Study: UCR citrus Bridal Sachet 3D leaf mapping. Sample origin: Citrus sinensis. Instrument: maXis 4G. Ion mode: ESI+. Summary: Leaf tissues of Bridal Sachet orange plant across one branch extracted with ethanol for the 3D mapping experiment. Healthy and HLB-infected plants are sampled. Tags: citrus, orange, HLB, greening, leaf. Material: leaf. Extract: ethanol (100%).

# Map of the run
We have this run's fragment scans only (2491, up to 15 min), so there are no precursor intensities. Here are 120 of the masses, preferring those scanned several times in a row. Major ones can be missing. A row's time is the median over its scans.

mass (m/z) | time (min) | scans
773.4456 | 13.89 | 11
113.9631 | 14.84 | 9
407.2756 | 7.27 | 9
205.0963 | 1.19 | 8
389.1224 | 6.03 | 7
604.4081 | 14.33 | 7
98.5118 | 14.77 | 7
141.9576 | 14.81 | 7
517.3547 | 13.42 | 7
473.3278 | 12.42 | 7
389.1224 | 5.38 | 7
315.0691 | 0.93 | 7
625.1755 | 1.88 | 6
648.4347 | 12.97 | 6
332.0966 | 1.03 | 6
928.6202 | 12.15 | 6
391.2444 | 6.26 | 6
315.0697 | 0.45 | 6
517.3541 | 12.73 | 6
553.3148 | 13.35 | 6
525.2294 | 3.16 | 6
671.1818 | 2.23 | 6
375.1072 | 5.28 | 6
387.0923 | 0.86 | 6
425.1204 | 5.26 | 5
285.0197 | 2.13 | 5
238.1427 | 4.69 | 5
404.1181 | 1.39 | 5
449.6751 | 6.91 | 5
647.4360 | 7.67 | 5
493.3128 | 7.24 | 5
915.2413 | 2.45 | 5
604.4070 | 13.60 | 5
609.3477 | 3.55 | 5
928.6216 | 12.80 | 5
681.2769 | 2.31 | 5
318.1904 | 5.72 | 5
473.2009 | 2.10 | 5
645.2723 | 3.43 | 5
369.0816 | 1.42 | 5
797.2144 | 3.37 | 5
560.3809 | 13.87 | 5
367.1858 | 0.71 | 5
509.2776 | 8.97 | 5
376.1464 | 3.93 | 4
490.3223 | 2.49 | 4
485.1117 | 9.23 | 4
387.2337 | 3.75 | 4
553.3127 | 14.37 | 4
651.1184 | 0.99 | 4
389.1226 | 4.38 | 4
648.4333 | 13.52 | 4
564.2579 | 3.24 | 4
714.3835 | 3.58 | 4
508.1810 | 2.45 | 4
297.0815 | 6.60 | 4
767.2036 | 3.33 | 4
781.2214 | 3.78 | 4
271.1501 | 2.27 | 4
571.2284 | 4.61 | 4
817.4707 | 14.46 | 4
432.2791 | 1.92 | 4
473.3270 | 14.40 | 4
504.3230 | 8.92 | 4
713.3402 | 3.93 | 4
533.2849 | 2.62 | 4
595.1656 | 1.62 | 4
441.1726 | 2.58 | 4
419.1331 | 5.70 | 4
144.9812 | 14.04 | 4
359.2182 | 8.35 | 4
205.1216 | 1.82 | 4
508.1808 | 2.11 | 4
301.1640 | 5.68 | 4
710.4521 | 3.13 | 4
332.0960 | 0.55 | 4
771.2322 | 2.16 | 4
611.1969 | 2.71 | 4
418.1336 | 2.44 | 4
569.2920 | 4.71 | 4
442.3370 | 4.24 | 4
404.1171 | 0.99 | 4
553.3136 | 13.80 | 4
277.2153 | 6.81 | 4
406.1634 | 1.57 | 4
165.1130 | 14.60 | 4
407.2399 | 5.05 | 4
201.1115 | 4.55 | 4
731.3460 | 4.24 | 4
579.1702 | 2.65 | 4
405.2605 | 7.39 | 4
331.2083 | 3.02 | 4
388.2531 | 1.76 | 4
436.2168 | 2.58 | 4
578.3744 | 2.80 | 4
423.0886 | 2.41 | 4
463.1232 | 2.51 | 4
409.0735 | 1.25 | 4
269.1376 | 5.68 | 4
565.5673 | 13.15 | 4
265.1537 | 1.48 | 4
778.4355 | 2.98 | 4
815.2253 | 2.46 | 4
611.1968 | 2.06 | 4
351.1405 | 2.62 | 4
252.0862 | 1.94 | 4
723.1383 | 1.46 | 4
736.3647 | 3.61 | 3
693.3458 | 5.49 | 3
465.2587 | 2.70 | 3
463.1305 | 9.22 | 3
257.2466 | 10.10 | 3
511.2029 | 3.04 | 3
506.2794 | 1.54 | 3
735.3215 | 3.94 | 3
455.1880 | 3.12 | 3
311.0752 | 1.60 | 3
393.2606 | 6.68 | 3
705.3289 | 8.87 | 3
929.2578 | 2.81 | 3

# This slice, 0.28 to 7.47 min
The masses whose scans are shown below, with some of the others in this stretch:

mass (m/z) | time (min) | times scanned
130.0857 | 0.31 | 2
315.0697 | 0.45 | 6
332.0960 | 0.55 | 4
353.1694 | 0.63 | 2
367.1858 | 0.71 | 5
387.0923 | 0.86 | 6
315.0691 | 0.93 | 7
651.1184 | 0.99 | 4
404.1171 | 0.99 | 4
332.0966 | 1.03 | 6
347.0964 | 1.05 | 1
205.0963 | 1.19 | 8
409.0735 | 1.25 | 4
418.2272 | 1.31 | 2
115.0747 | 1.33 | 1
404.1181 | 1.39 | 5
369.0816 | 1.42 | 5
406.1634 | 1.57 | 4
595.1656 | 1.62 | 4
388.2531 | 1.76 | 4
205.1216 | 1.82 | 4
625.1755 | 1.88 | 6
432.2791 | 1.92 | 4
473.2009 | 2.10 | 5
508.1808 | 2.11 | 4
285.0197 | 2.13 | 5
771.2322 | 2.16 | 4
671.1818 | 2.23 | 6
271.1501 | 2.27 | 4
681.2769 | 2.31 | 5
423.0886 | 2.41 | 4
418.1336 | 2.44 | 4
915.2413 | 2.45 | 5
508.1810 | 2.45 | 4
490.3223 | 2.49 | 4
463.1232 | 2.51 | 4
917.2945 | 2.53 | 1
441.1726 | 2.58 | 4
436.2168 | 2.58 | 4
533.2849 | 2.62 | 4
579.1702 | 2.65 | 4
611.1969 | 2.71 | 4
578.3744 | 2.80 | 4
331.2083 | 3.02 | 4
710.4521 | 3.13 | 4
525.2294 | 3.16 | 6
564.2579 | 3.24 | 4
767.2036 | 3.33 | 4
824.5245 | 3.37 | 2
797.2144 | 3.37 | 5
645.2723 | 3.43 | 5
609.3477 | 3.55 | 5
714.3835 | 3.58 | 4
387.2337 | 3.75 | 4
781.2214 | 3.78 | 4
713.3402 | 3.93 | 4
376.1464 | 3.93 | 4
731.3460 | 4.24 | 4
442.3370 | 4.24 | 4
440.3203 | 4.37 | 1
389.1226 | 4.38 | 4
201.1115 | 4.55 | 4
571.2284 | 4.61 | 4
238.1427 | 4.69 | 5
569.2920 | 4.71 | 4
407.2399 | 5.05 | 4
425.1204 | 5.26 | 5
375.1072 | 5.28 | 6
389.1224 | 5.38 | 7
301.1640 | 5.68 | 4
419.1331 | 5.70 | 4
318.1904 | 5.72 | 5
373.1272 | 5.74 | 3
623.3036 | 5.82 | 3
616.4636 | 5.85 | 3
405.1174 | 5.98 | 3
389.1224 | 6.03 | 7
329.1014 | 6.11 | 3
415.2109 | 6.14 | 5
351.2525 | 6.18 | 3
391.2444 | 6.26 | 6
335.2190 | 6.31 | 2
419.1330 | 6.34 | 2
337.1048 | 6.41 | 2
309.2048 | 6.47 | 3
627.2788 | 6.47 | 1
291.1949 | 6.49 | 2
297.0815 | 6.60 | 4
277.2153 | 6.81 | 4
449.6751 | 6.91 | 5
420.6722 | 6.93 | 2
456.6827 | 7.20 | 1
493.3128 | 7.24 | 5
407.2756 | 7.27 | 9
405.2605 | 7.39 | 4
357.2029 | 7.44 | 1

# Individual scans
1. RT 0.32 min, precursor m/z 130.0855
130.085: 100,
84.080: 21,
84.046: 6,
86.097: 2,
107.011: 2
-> C6H12NO2+; most likely C6H11NO2 as [M+H]+. No structure assigned. Confidence 0.93. Likely class: Carboxylic acids and derivatives.
Candidates for C6H11NO2 [M+H]+, with the chance of each: Pipecolic acid, O=C(O)C1CCCCN1, p=0.19 | N-Methyl-L-proline, CN1CCCC1C(=O)O, p=0.05 | cycloleucine, NC1(C(=O)O)CCCC1, p=0.03 | not listed, p=0.73
Peak assignments: 130.085: C6H12NO2+ precursor | 86.097: C5H12N+ | 84.080: C5H10N+

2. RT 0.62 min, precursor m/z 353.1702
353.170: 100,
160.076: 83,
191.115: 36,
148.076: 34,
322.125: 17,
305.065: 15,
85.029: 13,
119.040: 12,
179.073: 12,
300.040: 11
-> Tentative composition C17H25N2O6+. Confidence 0.58.
Candidates for C17H24N2O6 [M+H]+, with the chance of each: CNCCc1c[nH]c2ccc(OC3OC(CO)C(O)C(O)C3O)cc12, p=0.18 | CNCCc1c[nH]c2cccc(OC3OC(CO)C(O)C(O)C3O)c12 (in silico), p=0.03 | not listed, p=0.79
Peak assignments: 353.170: C17H25N2O6+ precursor | 322.125: C16H20NO6+ | 160.076: C10H10NO+ | 148.076: C9H10NO+ | 85.029: C4H5O2+

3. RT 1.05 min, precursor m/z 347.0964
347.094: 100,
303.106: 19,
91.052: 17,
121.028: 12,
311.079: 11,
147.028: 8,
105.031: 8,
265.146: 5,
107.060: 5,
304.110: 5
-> Precursor loses CO2 to 303.106. Formula: undetermined. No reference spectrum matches.

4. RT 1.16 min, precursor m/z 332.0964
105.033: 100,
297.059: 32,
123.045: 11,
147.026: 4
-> C13H18NO9+; most likely C13H14O9 as [M+NH4]+. No structure assigned. Confidence 0.97.
Candidates for C13H14O9 [M+NH4]+, with the chance of each: 2-benzoyloxy-3,4,5-trihydroxyhexanedioic acid, O=C(OC(C(=O)O)C(O)C(O)C(O)C(=O)O)c1ccccc1, p=0.50 | O=C(OC(C(O)C(=O)O)C(O)C(O)C(=O)O)c1ccccc1 (in silico), p=0.04 | not listed, p=0.46
Peak assignments: 297.059: C13H13O8+ | 105.033: C7H5O+

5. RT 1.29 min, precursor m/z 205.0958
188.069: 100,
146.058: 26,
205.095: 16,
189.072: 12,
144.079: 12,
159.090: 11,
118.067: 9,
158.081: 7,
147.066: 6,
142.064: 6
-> Formula C11H12N2O2, ion [M+H]+. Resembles Tryptophan (NC(Cc1c[nH]c2ccccc12)C(=O)O) but not peak for peak; possibly an isomer. The isomer O=C(O)CNCc1c[nH]c2ccccc12 fits about as well. (Organoheterocyclic compounds > Indoles and derivatives).
Peak assignments: 205.095: C11H13N2O2+ precursor | 188.069: C11H10NO2+ | 159.090: C10H11N2+ | 146.058: C9H8NO+ | 144.079: C10H10N+ | 142.064: C10H8N+

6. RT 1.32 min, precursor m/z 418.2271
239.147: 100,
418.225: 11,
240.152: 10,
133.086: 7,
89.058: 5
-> C16H36NO11+; most likely C16H32O11 as [M+NH4]+. No structure assigned. Confidence 0.99. Likely class: Organooxygen compounds.
Candidates for C16H32O11 [M+NH4]+, with the chance of each: OCCOCCOCCOCCOCCOC1OC(CO)C(O)C(O)C1O (in silico), p=0.20 | not listed, p=0.80
Peak assignments: 418.225: C16H36NO11+ precursor | 239.147: C10H23O6+ | 133.086: C6H13O3+ | 89.058: C4H9O2+

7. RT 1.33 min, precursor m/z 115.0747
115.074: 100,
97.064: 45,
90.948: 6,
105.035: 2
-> C6H11O2+; most likely C6H10O2 as [M+H]+. No structure assigned. Confidence 0.90.
Candidates for C6H10O2 [M+H]+, with the chance of each: Hexane-2,5-dione, CC(=O)CCC(C)=O, p=0.14 | Cyclopentanecarboxylic acid, O=C(O)C1CCCC1, p=0.05 | 3-hexenoic acid, CCC=CCC(=O)O, p=0.04 | Caprolactone, O=C1CCCCCO1, p=0.03 | not listed, p=0.74
Peak assignments: 115.074: C6H11O2+ precursor | 97.064: C6H9O+

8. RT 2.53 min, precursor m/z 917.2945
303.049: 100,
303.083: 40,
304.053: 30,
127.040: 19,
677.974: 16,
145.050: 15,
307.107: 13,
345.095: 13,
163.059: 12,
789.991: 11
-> C40H53O24+; most likely C40H52O24 as [M+H]+. No structure assigned. Confidence 0.75.
Candidates for C40H52O24 [M+H]+, with the chance of each: CC1CC(OCC2OC(Oc3c(-c4ccc(O)c(O)c4)oc4cc(O)cc(O)c4c3=O)C(OC3OC(C)C(O)C(O)C3O)C(O)C2O)C(O)C(O)C1OC1OC(CO)C(O)C(O)C1O (in silico), p=0.05 | CC1CC(OCC2OC(Oc3c(-c4ccc(O)c(O)c4)oc4cc(O)cc(O)c4c3=O)C(OC3OC(C)C(O)C(O)C3O)C(OC3OC(CO)C(O)C(O)C3O)C2O)C(O)C(O)C1O (in silico), p=0.05 | not listed, p=0.90
Peak assignments: 345.095: C18H17O7+ | 303.083: C16H15O6+ | 303.049: C15H11O7+ | 163.059: C6H11O5+ | 145.050: C6H9O4+

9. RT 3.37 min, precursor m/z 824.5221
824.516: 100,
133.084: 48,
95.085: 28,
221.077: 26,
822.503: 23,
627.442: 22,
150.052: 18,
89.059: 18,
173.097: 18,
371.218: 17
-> Low-mass fragments fit 89.059 C4H9O2+. Possible markers: 89.059 (polyethylene glycol unit). Formula: undetermined. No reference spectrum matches.

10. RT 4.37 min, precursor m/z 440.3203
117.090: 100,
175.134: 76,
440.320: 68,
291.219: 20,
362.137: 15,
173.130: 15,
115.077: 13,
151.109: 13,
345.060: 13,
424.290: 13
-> Formula candidates: C21H46NO8+ 0.10. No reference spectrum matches.

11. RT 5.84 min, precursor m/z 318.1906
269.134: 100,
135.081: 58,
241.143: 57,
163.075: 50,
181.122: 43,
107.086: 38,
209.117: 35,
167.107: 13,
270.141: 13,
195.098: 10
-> C15H28NO6+; most likely C15H24O6 as [M+NH4]+. No structure assigned. Confidence 0.93.
Peak assignments: 241.143: C13H21O4+ | 209.117: C12H17O3+ | 181.122: C11H17O2+ | 167.107: C10H15O2+ | 163.075: C10H11O2+ | 135.081: C9H11O+ | 107.086: C8H11+

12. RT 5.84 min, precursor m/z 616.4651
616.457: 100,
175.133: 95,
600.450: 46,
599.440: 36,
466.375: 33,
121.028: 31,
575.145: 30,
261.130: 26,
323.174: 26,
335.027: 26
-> Tentative composition C30H66NO11+. This scan alone may not settle the call.

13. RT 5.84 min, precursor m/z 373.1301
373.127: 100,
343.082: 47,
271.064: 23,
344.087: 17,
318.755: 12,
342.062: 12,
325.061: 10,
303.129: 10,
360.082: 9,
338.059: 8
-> Tentative composition C20H21O7+. This scan alone may not settle the call.

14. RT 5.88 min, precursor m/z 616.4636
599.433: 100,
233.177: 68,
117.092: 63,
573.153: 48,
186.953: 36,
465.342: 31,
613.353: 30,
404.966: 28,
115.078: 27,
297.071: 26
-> Tentative composition C30H66NO11+. This scan alone may not settle the call. Some main peaks are unassigned, so the spectrum may be mixed.

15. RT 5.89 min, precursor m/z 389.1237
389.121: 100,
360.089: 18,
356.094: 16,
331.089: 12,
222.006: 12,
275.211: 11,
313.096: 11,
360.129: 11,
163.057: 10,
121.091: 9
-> Ion formula C20H21O8+; adduct and structure open. This scan alone may not settle the call.

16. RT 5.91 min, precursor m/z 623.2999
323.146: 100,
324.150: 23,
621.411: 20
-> Tentative composition C30H48NaO12+. Confidence 0.52.

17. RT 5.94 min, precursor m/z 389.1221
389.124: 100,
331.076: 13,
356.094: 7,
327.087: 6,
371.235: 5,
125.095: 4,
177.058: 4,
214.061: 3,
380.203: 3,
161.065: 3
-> Tentative composition C20H21O8+.

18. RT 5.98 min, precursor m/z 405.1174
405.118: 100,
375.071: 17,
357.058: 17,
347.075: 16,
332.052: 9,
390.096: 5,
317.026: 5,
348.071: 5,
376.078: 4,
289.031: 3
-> C20H21O9+; most likely C20H20O9 as [M+H]+. No structure assigned. Confidence 0.94. Likely class: Flavonoids.
Candidates for C20H20O9 [M+H]+, with the chance of each: COc1ccc(-c2oc3c(OC)c(OC)c(O)c(O)c3c(=O)c2OC)cc1OC, p=0.16 | 5,7-Dihydroxy-3,6,8,3',4'-pentamethoxyflavone, COc1ccc(-c2oc3c(OC)c(O)c(OC)c(O)c3c(=O)c2OC)cc1OC, p=0.11 | 3,5-dihydroxy-6,7,8,3',4'-pentamethoxyflavone, COc1ccc(-c2oc3c(OC)c(OC)c(OC)c(O)c3c(=O)c2O)cc1OC, p=0.04 | not listed, p=0.69
Peak assignments: 405.118: C20H21O9+ precursor | 375.071: C18H15O9+ | 357.058: C18H13O8+ | 347.075: C17H15O8+ | 317.026: C15H9O8+ | 289.031: C14H9O7+

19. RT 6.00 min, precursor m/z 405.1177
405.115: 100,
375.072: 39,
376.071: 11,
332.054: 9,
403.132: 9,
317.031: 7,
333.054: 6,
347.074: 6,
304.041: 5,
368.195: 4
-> C20H21O9+; most likely C20H20O9 as [M+H]+. No structure assigned. Confidence 0.82. Likely class: Flavonoids.
Candidates for C20H20O9 [M+H]+, with the chance of each: 5,3'-dihydroxy-3,6,7,8,4'-pentamethoxyflavone, COc1ccc(-c2oc3c(OC)c(OC)c(OC)c(O)c3c(=O)c2OC)cc1O, p=0.15 | 5,4'-Dihydroxy-3,6,7,8,3'-pentamethoxyflavone, COc1cc(-c2oc3c(OC)c(OC)c(OC)c(O)c3c(=O)c2OC)ccc1O, p=0.05 | not listed, p=0.80
Peak assignments: 405.115: C20H21O9+ precursor | 375.072: C18H15O9+ | 347.074: C17H15O8+ | 317.031: C15H9O8+

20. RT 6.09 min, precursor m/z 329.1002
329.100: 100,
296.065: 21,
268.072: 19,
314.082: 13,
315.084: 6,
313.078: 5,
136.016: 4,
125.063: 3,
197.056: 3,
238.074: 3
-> C18H17O6+; most likely C18H16O6 as [M+H]+. No structure assigned. Confidence 0.82.

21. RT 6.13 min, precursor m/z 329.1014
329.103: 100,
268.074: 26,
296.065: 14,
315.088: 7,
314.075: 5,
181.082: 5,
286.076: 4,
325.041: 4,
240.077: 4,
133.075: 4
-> C18H17O6+; most likely C18H16O6 as [M+H]+. No structure assigned. Confidence 0.83.
Candidates for C18H16O6 [M+H]+, with the chance of each: 2-(3-hydroxy-4-methoxyphenyl)-7,8-dimethoxychromen-4-one, COc1ccc(-c2cc(=O)c3ccc(OC)c(OC)c3o2)cc1O, p=0.14 | 3'-Hydroxy-5,7,4'-trimethoxy-4-phenylcoumarin, COc1cc(OC)c2c(-c3ccc(OC)c(O)c3)cc(=O)oc2c1, p=0.05 | 3-(3,4-dimethoxyphenyl)-6-hydroxy-7-methoxychromen-4-one, COc1cc2occ(-c3ccc(OC)c(OC)c3)c(=O)c2cc1O, p=0.04 | not listed, p=0.77

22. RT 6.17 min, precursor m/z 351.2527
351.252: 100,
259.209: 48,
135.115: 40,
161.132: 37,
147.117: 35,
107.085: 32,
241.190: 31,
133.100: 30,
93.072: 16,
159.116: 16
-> Ion formula C21H35O4+; adduct and structure open.

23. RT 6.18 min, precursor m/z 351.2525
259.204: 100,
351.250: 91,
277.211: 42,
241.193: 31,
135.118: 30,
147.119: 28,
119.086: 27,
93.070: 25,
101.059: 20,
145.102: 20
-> Tentative composition C21H35O4+. Confidence 0.82.
Peak assignments: 351.250: C21H35O4+ precursor | 259.204: C18H27O+ | 241.193: C18H25+ | 145.102: C11H13+ | 135.118: C10H15+ | 119.086: C9H11+ | 101.059: C5H9O2+ | 93.070: C7H9+

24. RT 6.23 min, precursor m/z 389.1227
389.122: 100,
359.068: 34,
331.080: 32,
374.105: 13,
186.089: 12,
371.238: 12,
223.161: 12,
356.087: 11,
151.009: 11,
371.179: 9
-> Tentative composition C20H21O8+. This scan alone may not settle the call.

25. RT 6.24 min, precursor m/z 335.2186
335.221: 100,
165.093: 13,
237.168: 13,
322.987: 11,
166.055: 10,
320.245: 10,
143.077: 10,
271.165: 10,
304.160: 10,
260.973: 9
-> Tentative composition C18H32NaO4+. This scan alone may not settle the call.

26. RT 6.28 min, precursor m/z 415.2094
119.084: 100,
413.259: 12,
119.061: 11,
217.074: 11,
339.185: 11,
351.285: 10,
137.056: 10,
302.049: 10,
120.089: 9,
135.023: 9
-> C24H31O6+; most likely C24H30O6 as [M+H]+. No structure assigned. This scan alone may not settle the call. Confidence 0.74.
Peak assignments: 119.084: C9H11+

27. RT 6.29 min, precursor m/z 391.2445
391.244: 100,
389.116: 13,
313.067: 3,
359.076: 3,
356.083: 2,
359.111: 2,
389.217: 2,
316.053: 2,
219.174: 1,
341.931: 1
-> Tentative composition C21H36NaO5+.

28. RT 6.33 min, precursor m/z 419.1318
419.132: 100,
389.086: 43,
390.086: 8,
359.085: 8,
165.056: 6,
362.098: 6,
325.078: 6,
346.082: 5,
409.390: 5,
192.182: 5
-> C21H23O9+; most likely C21H22O9 as [M+H]+. No structure assigned. Confidence 0.82. Likely class: Flavonoids.
Peak assignments: 419.132: C21H23O9+ precursor | 389.086: C19H17O9+

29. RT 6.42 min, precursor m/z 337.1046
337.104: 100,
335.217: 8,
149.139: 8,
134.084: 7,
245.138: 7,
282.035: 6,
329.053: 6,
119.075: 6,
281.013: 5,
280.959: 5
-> Tentative composition C18H18NaO5+. Another ion of the same compound would help confirm this.

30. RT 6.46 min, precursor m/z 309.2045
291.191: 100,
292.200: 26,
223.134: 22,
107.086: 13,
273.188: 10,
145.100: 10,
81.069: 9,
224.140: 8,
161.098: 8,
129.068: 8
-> Tentative composition C18H29O4+. This scan alone may not settle the call.

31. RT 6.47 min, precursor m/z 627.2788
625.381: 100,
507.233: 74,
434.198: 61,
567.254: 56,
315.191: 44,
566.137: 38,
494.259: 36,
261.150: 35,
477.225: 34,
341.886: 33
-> Precursor loses C2H4O2 to 567.254. Formula: undetermined. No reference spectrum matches.

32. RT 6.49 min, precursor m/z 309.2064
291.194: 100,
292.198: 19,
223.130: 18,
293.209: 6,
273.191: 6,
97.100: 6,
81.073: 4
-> C18H29O4+; most likely C18H28O4 as [M+H]+. No structure assigned. Confidence 0.84.
Peak assignments: 291.194: C18H27O3+ | 223.130: C13H19O3+ | 97.100: C7H13+

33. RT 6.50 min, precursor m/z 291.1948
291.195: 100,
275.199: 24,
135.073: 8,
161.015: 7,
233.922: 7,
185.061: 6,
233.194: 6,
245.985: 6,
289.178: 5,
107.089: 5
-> Tentative composition C18H27O3+.

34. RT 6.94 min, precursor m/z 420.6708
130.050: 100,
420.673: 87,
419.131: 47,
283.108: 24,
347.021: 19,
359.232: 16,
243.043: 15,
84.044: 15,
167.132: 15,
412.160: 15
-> Low-mass fragments fit 130.050 C5H8NO3+, 84.044 C4H6NO+. Formula: undetermined. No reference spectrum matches.

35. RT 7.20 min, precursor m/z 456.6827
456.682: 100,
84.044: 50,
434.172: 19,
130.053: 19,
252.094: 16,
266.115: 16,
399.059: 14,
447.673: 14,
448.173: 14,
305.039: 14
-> Low-mass fragments fit 84.044 C4H6NO+. Possible markers: 84.044 (glutamate or glutamine fragment). Formula: undetermined. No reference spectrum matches.

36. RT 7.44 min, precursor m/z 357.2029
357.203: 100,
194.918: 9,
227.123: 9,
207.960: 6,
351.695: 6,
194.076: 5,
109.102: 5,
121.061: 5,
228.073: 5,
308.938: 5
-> Low-mass fragments fit 109.102 C8H13+. Formula: undetermined. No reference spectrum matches.

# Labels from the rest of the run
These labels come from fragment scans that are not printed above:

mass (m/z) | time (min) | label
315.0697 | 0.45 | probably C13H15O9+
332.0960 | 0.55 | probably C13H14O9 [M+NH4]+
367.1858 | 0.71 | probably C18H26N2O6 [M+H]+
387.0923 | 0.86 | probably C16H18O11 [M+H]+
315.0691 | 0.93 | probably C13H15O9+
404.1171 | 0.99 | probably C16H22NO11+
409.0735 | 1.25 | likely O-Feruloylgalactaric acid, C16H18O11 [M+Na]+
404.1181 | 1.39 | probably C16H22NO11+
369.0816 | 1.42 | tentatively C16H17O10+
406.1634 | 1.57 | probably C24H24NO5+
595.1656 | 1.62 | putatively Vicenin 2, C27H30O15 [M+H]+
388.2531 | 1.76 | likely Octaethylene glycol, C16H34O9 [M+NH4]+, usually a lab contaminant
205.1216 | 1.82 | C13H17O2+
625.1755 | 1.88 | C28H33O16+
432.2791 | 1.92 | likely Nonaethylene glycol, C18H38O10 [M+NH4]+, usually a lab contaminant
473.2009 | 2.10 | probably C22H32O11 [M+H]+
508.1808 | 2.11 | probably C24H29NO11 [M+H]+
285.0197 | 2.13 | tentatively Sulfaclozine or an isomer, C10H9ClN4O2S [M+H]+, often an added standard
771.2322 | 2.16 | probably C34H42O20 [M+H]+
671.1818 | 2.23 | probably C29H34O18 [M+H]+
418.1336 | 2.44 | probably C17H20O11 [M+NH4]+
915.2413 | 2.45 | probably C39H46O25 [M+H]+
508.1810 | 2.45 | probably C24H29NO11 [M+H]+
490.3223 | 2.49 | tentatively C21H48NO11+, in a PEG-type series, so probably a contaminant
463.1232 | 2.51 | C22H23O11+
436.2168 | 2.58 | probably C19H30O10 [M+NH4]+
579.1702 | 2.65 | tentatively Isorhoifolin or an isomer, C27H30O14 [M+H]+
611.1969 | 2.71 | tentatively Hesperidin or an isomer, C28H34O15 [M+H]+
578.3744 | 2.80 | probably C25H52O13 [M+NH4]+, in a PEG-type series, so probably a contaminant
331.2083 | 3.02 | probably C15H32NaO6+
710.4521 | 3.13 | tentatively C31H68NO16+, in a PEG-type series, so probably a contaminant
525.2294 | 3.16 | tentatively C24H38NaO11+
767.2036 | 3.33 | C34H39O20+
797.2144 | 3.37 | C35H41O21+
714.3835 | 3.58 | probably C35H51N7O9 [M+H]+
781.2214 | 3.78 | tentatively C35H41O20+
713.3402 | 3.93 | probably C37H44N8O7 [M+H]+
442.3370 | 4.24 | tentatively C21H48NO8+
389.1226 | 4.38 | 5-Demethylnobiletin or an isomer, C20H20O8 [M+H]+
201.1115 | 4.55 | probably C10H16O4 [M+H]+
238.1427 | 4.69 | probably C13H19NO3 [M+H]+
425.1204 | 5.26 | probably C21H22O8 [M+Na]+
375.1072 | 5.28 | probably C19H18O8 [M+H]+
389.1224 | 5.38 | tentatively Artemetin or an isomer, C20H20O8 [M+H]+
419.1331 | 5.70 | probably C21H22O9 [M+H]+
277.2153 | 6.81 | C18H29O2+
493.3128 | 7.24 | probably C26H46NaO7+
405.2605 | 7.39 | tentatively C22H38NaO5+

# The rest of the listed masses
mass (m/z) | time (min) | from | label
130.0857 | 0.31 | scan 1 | probably C6H11NO2 [M+H]+
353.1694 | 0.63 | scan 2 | tentatively C17H25N2O6+
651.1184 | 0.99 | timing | probably [2M+Na]+ of the molecule that gives 332.0966 (C13H14O9)
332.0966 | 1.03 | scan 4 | probably C13H14O9 [M+NH4]+
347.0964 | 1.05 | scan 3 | unknown
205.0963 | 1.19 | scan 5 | tentatively Tryptophan or an isomer, C11H12N2O2 [M+H]+
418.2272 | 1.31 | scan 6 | probably C16H32O11 [M+NH4]+, in a PEG-type series, so probably a contaminant
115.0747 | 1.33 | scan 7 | probably C6H10O2 [M+H]+
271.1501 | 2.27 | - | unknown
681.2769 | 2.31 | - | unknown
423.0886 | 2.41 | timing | probably [M+Na]+ of the molecule that gives 418.1336 (C17H20O11)
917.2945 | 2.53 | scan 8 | probably C40H52O24 [M+H]+
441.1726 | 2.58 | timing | probably [M+Na]+ of the molecule that gives 436.2168 (C19H30O10)
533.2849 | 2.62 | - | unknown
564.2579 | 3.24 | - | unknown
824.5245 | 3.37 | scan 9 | unknown
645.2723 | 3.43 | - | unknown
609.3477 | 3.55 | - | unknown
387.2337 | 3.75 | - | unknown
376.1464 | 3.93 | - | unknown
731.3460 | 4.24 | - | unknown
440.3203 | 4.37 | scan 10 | unknown
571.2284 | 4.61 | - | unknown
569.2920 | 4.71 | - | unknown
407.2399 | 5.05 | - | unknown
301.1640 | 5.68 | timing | probably [M+H]+ of the molecule that gives 318.1904 (C15H24O6)
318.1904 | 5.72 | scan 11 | probably C15H24O6 [M+NH4]+
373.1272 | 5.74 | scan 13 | tentatively C20H21O7+
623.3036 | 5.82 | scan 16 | tentatively C30H48NaO12+
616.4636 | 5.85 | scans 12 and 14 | tentatively C30H66NO11+
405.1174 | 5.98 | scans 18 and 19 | probably C20H20O9 [M+H]+
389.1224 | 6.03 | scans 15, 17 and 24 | probably C20H21O8+
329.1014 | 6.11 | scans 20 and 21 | probably C18H16O6 [M+H]+
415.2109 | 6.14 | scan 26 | probably C24H30O6 [M+H]+
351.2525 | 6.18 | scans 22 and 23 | probably C21H35O4+
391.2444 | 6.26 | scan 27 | tentatively C21H36NaO5+
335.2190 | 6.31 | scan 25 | tentatively C18H32NaO4+
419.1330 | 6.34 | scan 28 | probably C21H22O9 [M+H]+
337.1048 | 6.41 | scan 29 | tentatively C18H18NaO5+
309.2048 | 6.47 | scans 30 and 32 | probably C18H28O4 [M+H]+
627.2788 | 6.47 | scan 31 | unknown
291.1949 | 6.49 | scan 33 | tentatively C18H27O3+
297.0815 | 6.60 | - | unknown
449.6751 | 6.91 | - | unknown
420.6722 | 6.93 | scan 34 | unknown
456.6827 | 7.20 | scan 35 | unknown
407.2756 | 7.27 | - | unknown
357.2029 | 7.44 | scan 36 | unknown

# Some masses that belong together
- At 1.03 min, 2 masses probably come from one molecule, C13H14O9: 332.0966 [M+NH4]+ and 651.1184 [2M+Na]+.
- At 2.44 min, 2 masses probably come from one molecule, C17H20O11: 418.1336 [M+NH4]+ and 423.0886 [M+Na]+.
- At 2.58 min, 2 masses probably come from one molecule, C19H30O10: 436.2168 [M+NH4]+ and 441.1726 [M+Na]+.
- At 5.72 min, 2 masses probably come from one molecule, C15H24O6: 318.1904 [M+NH4]+ and 301.1640 [M+H]+.